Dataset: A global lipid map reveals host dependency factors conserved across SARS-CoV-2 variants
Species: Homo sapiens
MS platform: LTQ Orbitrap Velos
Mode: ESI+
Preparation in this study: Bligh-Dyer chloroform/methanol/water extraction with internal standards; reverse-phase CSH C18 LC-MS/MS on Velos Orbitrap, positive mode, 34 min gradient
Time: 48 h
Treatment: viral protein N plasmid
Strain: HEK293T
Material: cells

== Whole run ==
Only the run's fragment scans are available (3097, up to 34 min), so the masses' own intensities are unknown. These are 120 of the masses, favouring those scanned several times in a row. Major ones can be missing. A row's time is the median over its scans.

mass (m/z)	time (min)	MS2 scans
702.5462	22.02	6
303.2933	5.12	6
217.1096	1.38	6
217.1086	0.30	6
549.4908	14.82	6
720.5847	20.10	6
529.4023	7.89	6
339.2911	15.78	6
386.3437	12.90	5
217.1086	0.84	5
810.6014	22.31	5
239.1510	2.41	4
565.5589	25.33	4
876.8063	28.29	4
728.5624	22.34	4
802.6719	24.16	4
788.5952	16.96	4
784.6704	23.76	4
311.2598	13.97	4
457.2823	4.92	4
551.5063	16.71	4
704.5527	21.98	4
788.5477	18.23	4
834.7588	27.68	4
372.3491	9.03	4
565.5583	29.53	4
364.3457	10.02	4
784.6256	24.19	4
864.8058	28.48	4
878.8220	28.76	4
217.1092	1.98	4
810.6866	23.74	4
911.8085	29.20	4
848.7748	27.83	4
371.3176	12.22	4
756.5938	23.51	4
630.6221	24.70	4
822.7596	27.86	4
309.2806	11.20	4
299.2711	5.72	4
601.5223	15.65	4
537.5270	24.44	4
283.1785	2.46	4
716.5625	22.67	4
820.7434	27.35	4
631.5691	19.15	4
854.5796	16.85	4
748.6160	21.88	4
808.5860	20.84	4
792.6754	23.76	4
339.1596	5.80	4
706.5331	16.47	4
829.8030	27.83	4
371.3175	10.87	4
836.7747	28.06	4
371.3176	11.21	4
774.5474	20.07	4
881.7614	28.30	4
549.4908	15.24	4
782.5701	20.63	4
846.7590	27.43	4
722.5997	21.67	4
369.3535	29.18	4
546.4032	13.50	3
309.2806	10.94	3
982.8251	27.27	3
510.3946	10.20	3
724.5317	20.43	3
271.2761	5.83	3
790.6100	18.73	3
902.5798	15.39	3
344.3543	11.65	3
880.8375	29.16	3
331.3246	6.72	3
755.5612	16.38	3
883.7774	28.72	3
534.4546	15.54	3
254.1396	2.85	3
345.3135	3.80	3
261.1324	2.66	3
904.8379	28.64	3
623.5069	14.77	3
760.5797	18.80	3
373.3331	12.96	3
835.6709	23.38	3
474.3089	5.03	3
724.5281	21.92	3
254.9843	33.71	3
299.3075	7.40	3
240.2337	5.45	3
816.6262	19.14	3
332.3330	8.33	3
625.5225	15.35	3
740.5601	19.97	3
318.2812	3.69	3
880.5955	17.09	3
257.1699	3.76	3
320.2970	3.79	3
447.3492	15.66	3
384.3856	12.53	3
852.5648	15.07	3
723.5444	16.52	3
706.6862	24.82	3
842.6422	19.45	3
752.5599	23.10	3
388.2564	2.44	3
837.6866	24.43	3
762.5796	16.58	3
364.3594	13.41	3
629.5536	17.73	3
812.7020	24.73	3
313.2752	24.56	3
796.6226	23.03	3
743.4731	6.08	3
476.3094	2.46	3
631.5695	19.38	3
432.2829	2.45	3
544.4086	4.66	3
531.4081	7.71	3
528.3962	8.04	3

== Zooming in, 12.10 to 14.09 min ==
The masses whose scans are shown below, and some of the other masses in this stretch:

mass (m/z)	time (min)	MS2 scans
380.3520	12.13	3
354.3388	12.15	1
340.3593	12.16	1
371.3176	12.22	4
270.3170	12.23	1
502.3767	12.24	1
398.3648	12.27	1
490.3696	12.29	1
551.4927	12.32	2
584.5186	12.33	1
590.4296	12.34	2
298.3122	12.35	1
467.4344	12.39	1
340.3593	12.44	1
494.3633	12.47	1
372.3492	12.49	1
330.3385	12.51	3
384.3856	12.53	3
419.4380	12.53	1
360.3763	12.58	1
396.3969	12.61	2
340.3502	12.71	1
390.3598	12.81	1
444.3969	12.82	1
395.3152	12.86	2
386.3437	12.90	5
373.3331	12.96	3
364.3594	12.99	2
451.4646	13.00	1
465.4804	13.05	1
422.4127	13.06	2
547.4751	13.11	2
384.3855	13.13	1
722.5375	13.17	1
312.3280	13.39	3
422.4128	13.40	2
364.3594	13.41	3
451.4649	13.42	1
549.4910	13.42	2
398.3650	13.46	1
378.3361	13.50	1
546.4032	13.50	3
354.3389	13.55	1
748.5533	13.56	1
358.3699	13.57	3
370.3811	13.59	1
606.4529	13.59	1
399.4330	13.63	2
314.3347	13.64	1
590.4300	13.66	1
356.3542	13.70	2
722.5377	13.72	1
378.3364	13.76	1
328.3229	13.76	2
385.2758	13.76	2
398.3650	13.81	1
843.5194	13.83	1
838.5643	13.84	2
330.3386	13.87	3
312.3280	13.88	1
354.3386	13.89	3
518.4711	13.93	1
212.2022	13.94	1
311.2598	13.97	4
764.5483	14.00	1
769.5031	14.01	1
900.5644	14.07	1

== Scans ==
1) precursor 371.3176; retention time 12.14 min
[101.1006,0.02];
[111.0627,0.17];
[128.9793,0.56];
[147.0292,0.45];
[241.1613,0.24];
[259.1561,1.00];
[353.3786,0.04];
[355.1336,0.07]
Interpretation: Composition C22H43O4+; not identified further. This scan alone may not settle the call. Much of the strong signal is not assigned to this ion.

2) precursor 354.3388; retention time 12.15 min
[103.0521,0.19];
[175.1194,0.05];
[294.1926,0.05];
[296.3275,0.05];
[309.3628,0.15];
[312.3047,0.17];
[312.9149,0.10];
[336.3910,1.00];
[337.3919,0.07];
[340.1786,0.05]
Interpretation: Best ion formula, uncertain: C22H44NO2+. Much of the strong signal is not assigned to this ion.

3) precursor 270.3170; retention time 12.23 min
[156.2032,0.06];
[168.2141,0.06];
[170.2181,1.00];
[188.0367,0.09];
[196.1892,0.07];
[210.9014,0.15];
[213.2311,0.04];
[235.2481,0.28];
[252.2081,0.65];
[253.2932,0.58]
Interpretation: Composition C18H40N+; not identified further. Much of the strong signal is not assigned to this ion.

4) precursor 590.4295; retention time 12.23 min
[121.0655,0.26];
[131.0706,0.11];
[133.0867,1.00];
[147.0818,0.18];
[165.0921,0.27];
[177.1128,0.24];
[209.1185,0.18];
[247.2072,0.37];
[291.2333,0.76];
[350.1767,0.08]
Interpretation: [M+NH4]+ of C31H56O9; a weak lead is CCCCCCCCCc1ccc(OCCOCCOCCOCCOCCOCCOCCOCCO)cc1 or something close to it.
Peak formulas, by exact mass: 121.0655 C8H9O+; 131.0706 C6H11O3+; 147.0818 C10H11O+; 165.0921 C10H13O2+; 209.1185 C12H17O3+; 247.2072 C17H27O+; 291.2333 C19H31O2+
Possible structures for C31H56O9 [M+NH4]+ (probability): CCCCCCCCCc1ccc(OCCOCCOCCOCCOCCOCCOCCOCCO)cc1 0.33; CCC(C)CCC(CC)c1ccc(OCCOCCOCCOCCOCCOCCOCCOCCO)cc1 0.04; CCCCCCC(C)(C)c1ccc(OCCOCCOCCOCCOCCOCCOCCOCCO)cc1 0.04; CCCCC(CCCC)c1ccc(OCCOCCOCCOCCOCCOCCOCCOCCO)cc1 0.03; something else 0.56

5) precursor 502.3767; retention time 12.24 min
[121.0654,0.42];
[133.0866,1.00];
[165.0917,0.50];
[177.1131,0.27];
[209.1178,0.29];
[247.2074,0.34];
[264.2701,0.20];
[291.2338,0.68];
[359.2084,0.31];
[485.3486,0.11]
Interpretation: [M+NH4]+ of C27H48O7; a weak lead is CCCCCCCCCc1ccc(OCCOCCOCCOCCOCCOCCO)cc1 or something close to it. Class: Benzene and substituted derivatives.
Peak formulas, by exact mass: 121.0654 C8H9O+; 165.0917 C10H13O2+; 209.1178 C12H17O3+; 247.2074 C17H27O+; 264.2701 C18H34N+; 359.2084 C18H31O7+ loss of C9H21N; 485.3486 C27H49O7+ loss of NH3
Possible structures for C27H48O7 [M+NH4]+ (probability): CCCCCCCCCc1ccc(OCCOCCOCCOCCOCCOCCO)cc1 0.37; CCCCCCC(C)(C)c1ccc(OCCOCCOCCOCCOCCOCCO)cc1 0.29; CCC(C)CCC(CC)c1ccc(OCCOCCOCCOCCOCCOCCO)cc1 0.04; something else 0.30

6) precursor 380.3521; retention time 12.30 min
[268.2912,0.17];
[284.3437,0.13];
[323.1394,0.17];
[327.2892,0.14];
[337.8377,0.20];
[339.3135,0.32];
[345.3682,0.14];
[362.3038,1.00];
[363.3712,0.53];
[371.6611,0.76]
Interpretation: Composition C22H47NNaO2+; not identified further. Another ion of the same compound would help confirm this. Much of the strong signal is not assigned to this ion.

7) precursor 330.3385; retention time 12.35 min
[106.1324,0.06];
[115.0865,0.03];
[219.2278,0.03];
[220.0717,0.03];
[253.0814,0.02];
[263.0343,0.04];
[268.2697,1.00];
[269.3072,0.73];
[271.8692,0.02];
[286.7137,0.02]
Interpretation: Best ion formula, uncertain: C20H44NO2+. This scan alone may not settle the call. Much of the strong signal is not assigned to this ion.

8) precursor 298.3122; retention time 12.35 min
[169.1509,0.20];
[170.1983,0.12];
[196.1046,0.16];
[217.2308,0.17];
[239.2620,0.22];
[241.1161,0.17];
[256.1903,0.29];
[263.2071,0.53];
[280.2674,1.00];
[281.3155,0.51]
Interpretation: Best ion formula, uncertain: C19H40NO+. Much of the strong signal is not assigned to this ion.

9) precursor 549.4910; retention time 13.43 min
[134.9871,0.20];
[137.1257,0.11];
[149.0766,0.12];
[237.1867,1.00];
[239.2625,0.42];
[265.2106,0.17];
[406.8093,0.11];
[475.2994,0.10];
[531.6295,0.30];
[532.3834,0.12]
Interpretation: Best ion formula, uncertain: C35H65O4+. Much of the strong signal is not assigned to this ion.

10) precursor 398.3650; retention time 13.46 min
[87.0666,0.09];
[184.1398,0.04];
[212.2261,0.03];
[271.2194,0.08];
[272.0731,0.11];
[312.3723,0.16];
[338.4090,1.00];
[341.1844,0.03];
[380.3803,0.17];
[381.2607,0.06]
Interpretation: Best ion formula, uncertain: C24H48NO3+. This scan alone may not settle the call. Much of the strong signal is not assigned to this ion.

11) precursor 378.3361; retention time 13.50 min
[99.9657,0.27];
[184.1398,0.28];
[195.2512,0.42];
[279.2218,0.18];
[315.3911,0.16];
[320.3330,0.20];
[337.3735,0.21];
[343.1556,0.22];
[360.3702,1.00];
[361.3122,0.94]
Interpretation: Composition C22H45NNaO2+; not identified further. Another ion of the same compound would help confirm this. Much of the strong signal is not assigned to this ion.

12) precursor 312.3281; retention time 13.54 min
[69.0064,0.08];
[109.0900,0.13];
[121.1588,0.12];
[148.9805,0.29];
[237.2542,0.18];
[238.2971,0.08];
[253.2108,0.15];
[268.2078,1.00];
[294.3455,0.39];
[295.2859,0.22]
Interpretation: Best ion formula, uncertain: C20H42NO+. This scan alone may not settle the call. Much of the strong signal is not assigned to this ion.

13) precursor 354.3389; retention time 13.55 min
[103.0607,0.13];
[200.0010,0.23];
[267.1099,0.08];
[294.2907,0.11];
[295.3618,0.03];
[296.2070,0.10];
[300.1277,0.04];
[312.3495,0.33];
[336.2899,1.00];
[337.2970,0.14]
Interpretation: Best ion formula, uncertain: C22H44NO2+. This scan alone may not settle the call. Much of the strong signal is not assigned to this ion.

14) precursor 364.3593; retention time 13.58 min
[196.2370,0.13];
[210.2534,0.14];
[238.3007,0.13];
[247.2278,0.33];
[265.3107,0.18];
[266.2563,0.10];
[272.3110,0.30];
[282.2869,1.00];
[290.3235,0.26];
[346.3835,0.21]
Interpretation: Best ion formula, uncertain: C24H46NO+. This scan alone may not settle the call. Much of the strong signal is not assigned to this ion.

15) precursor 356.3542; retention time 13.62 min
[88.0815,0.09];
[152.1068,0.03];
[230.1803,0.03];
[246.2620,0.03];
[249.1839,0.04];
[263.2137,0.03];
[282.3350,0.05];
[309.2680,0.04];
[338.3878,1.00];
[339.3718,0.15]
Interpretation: Composition C22H46NO2+; not identified further. Much of the strong signal is not assigned to this ion.

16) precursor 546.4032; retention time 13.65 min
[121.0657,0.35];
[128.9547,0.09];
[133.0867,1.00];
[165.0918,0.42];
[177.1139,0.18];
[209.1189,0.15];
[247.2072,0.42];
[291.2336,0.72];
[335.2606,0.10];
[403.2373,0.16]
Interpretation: [M+NH4]+ of C29H52O8; a weak lead is CCCCCCCCCc1ccc(OCCOCCOCCOCCOCCOCCOCCO)cc1 or something close to it.
Peak formulas, by exact mass: 121.0657 C8H9O+; 165.0918 C10H13O2+; 209.1189 C12H17O3+; 247.2072 C17H27O+; 291.2336 C19H31O2+
Possible structures for C29H52O8 [M+NH4]+ (probability): CCCCCCCCCc1ccc(OCCOCCOCCOCCOCCOCCOCCO)cc1 0.21; CCCCCCC(C)(C)c1ccc(OCCOCCOCCOCCOCCOCCOCCO)cc1 0.17; something else 0.62

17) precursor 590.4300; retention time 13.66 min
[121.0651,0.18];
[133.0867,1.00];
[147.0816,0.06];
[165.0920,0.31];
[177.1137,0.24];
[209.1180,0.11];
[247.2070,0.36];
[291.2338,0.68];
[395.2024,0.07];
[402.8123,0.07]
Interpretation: [M+NH4]+ of C31H56O9; a weak lead is CCCCCCCCCc1ccc(OCCOCCOCCOCCOCCOCCOCCOCCO)cc1 or something close to it.
Peak formulas, by exact mass: 121.0651 C8H9O+; 147.0816 C10H11O+; 165.0920 C10H13O2+; 209.1180 C12H17O3+; 247.2070 C17H27O+; 291.2338 C19H31O2+
Possible structures for C31H56O9 [M+NH4]+ (probability): CCCCCCCCCc1ccc(OCCOCCOCCOCCOCCOCCOCCOCCO)cc1 0.34; CCC(C)CCC(CC)c1ccc(OCCOCCOCCOCCOCCOCCOCCOCCO)cc1 0.04; CCCCCCC(C)(C)c1ccc(OCCOCCOCCOCCOCCOCCOCCOCCO)cc1 0.04; CCCCC(CCCC)c1ccc(OCCOCCOCCOCCOCCOCCOCCOCCO)cc1 0.03; something else 0.55

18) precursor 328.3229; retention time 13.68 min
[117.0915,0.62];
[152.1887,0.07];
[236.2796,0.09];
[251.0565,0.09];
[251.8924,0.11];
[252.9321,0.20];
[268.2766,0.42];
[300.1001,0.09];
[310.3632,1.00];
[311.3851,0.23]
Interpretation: Composition C20H42NO2+; not identified further. Much of the strong signal is not assigned to this ion.

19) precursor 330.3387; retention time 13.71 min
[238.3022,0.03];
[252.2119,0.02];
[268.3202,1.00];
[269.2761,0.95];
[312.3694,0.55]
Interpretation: Composition C20H44NO2+; not identified further. This scan alone may not settle the call. Much of the strong signal is not assigned to this ion.

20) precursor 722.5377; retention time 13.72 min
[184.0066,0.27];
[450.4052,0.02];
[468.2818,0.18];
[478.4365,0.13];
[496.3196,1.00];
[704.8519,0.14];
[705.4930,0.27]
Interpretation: Best ion formula, uncertain: C38H77NO9P+. Class: Glycerophospholipids. This scan alone may not settle the call.

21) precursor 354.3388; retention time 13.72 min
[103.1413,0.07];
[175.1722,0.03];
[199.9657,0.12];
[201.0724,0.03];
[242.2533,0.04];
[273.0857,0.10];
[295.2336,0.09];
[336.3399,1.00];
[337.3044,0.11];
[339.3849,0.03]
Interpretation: Best ion formula, uncertain: C22H44NO2+. This scan alone may not settle the call. Much of the strong signal is not assigned to this ion.

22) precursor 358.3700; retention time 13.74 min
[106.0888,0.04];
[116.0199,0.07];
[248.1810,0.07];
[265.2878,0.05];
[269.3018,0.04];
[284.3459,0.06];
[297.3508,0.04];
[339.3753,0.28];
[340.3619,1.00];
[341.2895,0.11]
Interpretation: Best ion formula, uncertain: C22H48NO2+. This scan alone may not settle the call.

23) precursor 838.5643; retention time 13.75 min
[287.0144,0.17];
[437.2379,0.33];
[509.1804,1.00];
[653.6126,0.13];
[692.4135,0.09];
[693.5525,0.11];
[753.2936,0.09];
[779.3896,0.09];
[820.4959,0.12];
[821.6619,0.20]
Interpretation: Best ion formula, uncertain: C46H81NO10P+. Much of the strong signal is not assigned to this ion.

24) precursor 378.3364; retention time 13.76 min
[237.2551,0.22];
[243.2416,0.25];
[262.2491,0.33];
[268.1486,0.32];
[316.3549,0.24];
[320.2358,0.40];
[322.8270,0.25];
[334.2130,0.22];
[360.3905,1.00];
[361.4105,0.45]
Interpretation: Composition C22H45NNaO2+; not identified further. Another ion of the same compound would help confirm this. Much of the strong signal is not assigned to this ion.

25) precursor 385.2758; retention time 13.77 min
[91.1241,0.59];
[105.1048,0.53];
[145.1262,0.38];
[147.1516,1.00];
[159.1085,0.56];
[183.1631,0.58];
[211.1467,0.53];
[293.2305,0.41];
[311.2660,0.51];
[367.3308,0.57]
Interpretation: Composition C25H37O3+; not identified further. This scan alone may not settle the call. Much of the strong signal is not assigned to this ion.

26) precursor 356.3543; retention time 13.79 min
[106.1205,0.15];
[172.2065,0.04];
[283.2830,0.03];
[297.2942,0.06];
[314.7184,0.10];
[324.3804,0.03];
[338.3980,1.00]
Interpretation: Composition C22H46NO2+; not identified further. Much of the strong signal is not assigned to this ion.

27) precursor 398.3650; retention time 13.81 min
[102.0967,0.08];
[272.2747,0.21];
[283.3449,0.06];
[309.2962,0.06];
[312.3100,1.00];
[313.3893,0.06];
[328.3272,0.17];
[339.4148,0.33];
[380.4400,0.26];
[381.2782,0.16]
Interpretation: Composition C24H48NO3+; not identified further. This scan alone may not settle the call. Much of the strong signal is not assigned to this ion.

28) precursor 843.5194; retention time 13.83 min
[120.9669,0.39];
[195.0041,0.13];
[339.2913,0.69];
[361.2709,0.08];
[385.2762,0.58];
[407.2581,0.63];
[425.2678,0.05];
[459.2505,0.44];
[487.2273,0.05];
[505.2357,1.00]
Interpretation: Best ion formula, uncertain: C46H77NaO10P+.
Peak formulas, by exact mass: 195.0041 C3H9NaO6P+; 339.2913 C21H39O3+; 385.2762 C25H37O3+; 459.2505 C21H41NaO7P+; 487.2273 C27H36O6P+; 505.2357 C25H39NaO7P+

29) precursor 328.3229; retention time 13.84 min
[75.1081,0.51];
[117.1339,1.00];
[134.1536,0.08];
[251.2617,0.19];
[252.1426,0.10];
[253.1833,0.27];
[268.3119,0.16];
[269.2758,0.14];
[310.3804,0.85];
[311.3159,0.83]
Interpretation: Best ion formula, uncertain: C20H42NO2+. Much of the strong signal is not assigned to this ion.

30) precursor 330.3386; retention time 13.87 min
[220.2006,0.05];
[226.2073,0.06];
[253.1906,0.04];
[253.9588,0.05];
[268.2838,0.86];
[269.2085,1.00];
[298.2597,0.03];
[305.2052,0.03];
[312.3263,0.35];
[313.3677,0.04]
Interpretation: Composition C20H44NO2+; not identified further. This scan alone may not settle the call. Much of the strong signal is not assigned to this ion.

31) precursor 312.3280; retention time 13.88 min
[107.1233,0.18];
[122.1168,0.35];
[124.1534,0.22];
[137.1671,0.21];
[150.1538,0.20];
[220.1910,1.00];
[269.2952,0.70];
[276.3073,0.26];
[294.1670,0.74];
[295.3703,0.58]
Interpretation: Composition C20H42NO+; not identified further. This scan alone may not settle the call. Much of the strong signal is not assigned to this ion.

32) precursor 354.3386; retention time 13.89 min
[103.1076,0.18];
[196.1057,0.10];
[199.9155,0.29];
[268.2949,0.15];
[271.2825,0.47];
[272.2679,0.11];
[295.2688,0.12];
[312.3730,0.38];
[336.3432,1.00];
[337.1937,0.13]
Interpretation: Best ion formula, uncertain: C22H44NO2+. Much of the strong signal is not assigned to this ion.

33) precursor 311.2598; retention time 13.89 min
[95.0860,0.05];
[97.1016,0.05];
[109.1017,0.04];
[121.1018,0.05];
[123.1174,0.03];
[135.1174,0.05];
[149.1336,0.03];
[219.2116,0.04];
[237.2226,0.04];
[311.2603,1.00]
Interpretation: Composition C19H35O3+; not identified further.
Peak formulas, by exact mass: 95.0860 C7H11+; 97.1016 C7H13+; 109.1017 C8H13+; 121.1018 C9H13+ loss of C10H22O3; 123.1174 C9H15+ loss of C10H20O3; 135.1174 C10H15+ loss of C9H20O3; 149.1336 C11H17+ loss of C8H18O3; 219.2116 C16H27+ loss of C3H8O3; 237.2226 C16H29O+ loss of C3H6O2; 311.2603 C19H35O3+ (precursor)

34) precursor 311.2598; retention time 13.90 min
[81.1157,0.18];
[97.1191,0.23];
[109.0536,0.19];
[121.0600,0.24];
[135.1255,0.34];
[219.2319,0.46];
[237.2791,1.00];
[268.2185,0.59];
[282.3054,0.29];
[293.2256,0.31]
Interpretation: Composition C19H35O3+; not identified further. This scan alone may not settle the call. Much of the strong signal is not assigned to this ion.

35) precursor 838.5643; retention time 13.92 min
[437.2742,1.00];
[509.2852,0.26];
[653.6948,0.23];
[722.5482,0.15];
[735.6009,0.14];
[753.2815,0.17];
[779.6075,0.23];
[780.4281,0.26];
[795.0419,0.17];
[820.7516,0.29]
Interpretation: Best ion formula, uncertain: C46H81NO10P+. This scan alone may not settle the call.

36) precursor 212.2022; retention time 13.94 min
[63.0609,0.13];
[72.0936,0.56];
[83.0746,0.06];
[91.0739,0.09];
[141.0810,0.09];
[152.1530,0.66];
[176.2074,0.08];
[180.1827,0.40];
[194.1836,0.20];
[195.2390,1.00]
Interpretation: Best ion formula, uncertain: C13H26NO+. Much of the strong signal is not assigned to this ion.

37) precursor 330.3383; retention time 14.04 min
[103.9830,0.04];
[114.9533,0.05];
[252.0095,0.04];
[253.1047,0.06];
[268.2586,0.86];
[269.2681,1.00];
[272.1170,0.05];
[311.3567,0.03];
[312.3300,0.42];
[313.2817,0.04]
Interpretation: Best ion formula, uncertain: C20H44NO2+. This scan alone may not settle the call. Much of the strong signal is not assigned to this ion.

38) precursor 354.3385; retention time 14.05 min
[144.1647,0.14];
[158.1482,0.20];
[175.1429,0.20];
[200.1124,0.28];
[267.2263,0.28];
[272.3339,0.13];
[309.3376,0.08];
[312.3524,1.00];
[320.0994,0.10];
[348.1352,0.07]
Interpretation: Best ion formula, uncertain: C22H44NO2+. This scan alone may not settle the call. Much of the strong signal is not assigned to this ion.

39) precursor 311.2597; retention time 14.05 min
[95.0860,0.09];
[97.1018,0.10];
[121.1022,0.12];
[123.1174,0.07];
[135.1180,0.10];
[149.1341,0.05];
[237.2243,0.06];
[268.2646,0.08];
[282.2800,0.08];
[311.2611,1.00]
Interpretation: Composition C19H35O3+; not identified further.
Peak formulas, by exact mass: 95.0860 C7H11+; 97.1018 C7H13+; 121.1022 C9H13+ loss of C10H22O3; 123.1174 C9H15+ loss of C10H20O3; 135.1180 C10H15+ loss of C9H20O3; 149.1341 C11H17+ loss of C8H18O3; 311.2611 C19H35O3+ (precursor)

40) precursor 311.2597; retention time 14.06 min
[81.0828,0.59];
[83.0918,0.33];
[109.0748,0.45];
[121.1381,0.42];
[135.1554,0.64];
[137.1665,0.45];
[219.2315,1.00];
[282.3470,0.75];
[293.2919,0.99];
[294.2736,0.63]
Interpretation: Composition C19H35O3+; not identified further. This scan alone may not settle the call. Much of the strong signal is not assigned to this ion.

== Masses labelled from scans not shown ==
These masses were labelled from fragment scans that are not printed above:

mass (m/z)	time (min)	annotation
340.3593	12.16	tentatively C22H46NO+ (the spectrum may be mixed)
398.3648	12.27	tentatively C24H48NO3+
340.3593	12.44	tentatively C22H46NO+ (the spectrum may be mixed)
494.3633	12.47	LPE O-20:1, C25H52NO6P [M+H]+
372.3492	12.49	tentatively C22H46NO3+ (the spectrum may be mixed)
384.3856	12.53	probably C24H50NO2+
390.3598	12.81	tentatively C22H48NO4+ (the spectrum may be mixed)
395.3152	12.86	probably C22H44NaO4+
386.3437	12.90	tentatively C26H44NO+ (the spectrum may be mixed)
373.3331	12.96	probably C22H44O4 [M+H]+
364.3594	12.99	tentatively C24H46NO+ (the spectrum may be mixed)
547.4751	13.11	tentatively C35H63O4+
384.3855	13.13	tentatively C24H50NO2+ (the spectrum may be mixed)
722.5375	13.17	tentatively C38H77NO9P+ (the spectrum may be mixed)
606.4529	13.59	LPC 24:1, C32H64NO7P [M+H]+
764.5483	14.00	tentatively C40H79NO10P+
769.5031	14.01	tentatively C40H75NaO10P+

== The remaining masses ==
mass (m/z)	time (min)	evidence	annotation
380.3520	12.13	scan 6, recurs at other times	probably C22H47NNaO2+ (the spectrum may be mixed) (perhaps background, or a peak's tail)
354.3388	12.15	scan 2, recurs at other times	tentatively C22H44NO2+ (the spectrum may be mixed) (perhaps background, or a peak's tail)
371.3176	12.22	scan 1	probably C22H43O4+ (the spectrum may be mixed)
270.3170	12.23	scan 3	probably C18H40N+ (the spectrum may be mixed)
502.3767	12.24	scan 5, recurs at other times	tentatively CCCCCCCCCc1ccc(OCCOCCOCCOCCOCCOCCO)cc1 or an isomer, C27H48O7 [M+NH4]+, usually a lab contaminant (perhaps background, or a peak's tail)
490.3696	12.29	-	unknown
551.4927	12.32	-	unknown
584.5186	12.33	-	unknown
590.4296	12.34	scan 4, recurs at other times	tentatively CCCCCCCCCc1ccc(OCCOCCOCCOCCOCCOCCOCCOCCO)cc1 or an isomer, C31H56O9 [M+NH4]+, usually a lab contaminant (perhaps background, or a peak's tail)
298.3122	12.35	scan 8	tentatively C19H40NO+ (the spectrum may be mixed)
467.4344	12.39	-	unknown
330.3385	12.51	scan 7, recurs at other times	tentatively C20H44NO2+ (the spectrum may be mixed) (perhaps background, or a peak's tail)
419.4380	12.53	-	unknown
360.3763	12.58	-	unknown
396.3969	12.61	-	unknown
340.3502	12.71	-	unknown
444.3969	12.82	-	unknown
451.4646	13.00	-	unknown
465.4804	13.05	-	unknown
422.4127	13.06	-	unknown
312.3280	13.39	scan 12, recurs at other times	tentatively C20H42NO+ (the spectrum may be mixed) (perhaps background, or a peak's tail)
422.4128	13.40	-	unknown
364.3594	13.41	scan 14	tentatively C24H46NO+ (the spectrum may be mixed)
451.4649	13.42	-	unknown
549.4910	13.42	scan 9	tentatively C35H65O4+ (the spectrum may be mixed)
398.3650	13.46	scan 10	tentatively C24H48NO3+ (the spectrum may be mixed)
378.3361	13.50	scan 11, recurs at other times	probably C22H45NNaO2+ (the spectrum may be mixed) (perhaps background, or a peak's tail)
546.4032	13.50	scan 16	tentatively CCCCCCCCCc1ccc(OCCOCCOCCOCCOCCOCCOCCO)cc1 or an isomer, C29H52O8 [M+NH4]+, usually a lab contaminant
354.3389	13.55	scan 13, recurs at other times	tentatively C22H44NO2+ (the spectrum may be mixed) (perhaps background, or a peak's tail)
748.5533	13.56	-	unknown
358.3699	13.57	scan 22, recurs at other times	tentatively C22H48NO2+ (perhaps background, or a peak's tail)
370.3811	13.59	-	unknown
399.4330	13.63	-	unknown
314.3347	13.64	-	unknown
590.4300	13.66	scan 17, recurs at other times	tentatively CCCCCCCCCc1ccc(OCCOCCOCCOCCOCCOCCOCCOCCO)cc1 or an isomer, C31H56O9 [M+NH4]+, usually a lab contaminant (perhaps background, or a peak's tail)
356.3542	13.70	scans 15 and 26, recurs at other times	probably C22H46NO2+ (the spectrum may be mixed) (perhaps background, or a peak's tail)
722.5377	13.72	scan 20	tentatively C38H77NO9P+
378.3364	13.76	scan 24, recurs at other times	probably C22H45NNaO2+ (the spectrum may be mixed) (perhaps background, or a peak's tail)
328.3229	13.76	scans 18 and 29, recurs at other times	probably C20H42NO2+ (the spectrum may be mixed) (perhaps background, or a peak's tail)
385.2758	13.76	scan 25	probably C25H37O3+ (the spectrum may be mixed)
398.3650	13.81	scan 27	probably C24H48NO3+ (the spectrum may be mixed)
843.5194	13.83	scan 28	tentatively C46H77NaO10P+
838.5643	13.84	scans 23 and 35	tentatively C46H81NO10P+ (the spectrum may be mixed)
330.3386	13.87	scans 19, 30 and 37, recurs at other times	probably C20H44NO2+ (the spectrum may be mixed) (perhaps background, or a peak's tail)
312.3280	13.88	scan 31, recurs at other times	probably C20H42NO+ (the spectrum may be mixed) (perhaps background, or a peak's tail)
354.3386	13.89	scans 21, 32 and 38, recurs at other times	tentatively C22H44NO2+ (the spectrum may be mixed) (perhaps background, or a peak's tail)
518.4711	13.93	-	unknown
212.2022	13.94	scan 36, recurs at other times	tentatively C13H26NO+ (the spectrum may be mixed) (perhaps background, or a peak's tail)
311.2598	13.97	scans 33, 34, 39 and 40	C19H35O3+
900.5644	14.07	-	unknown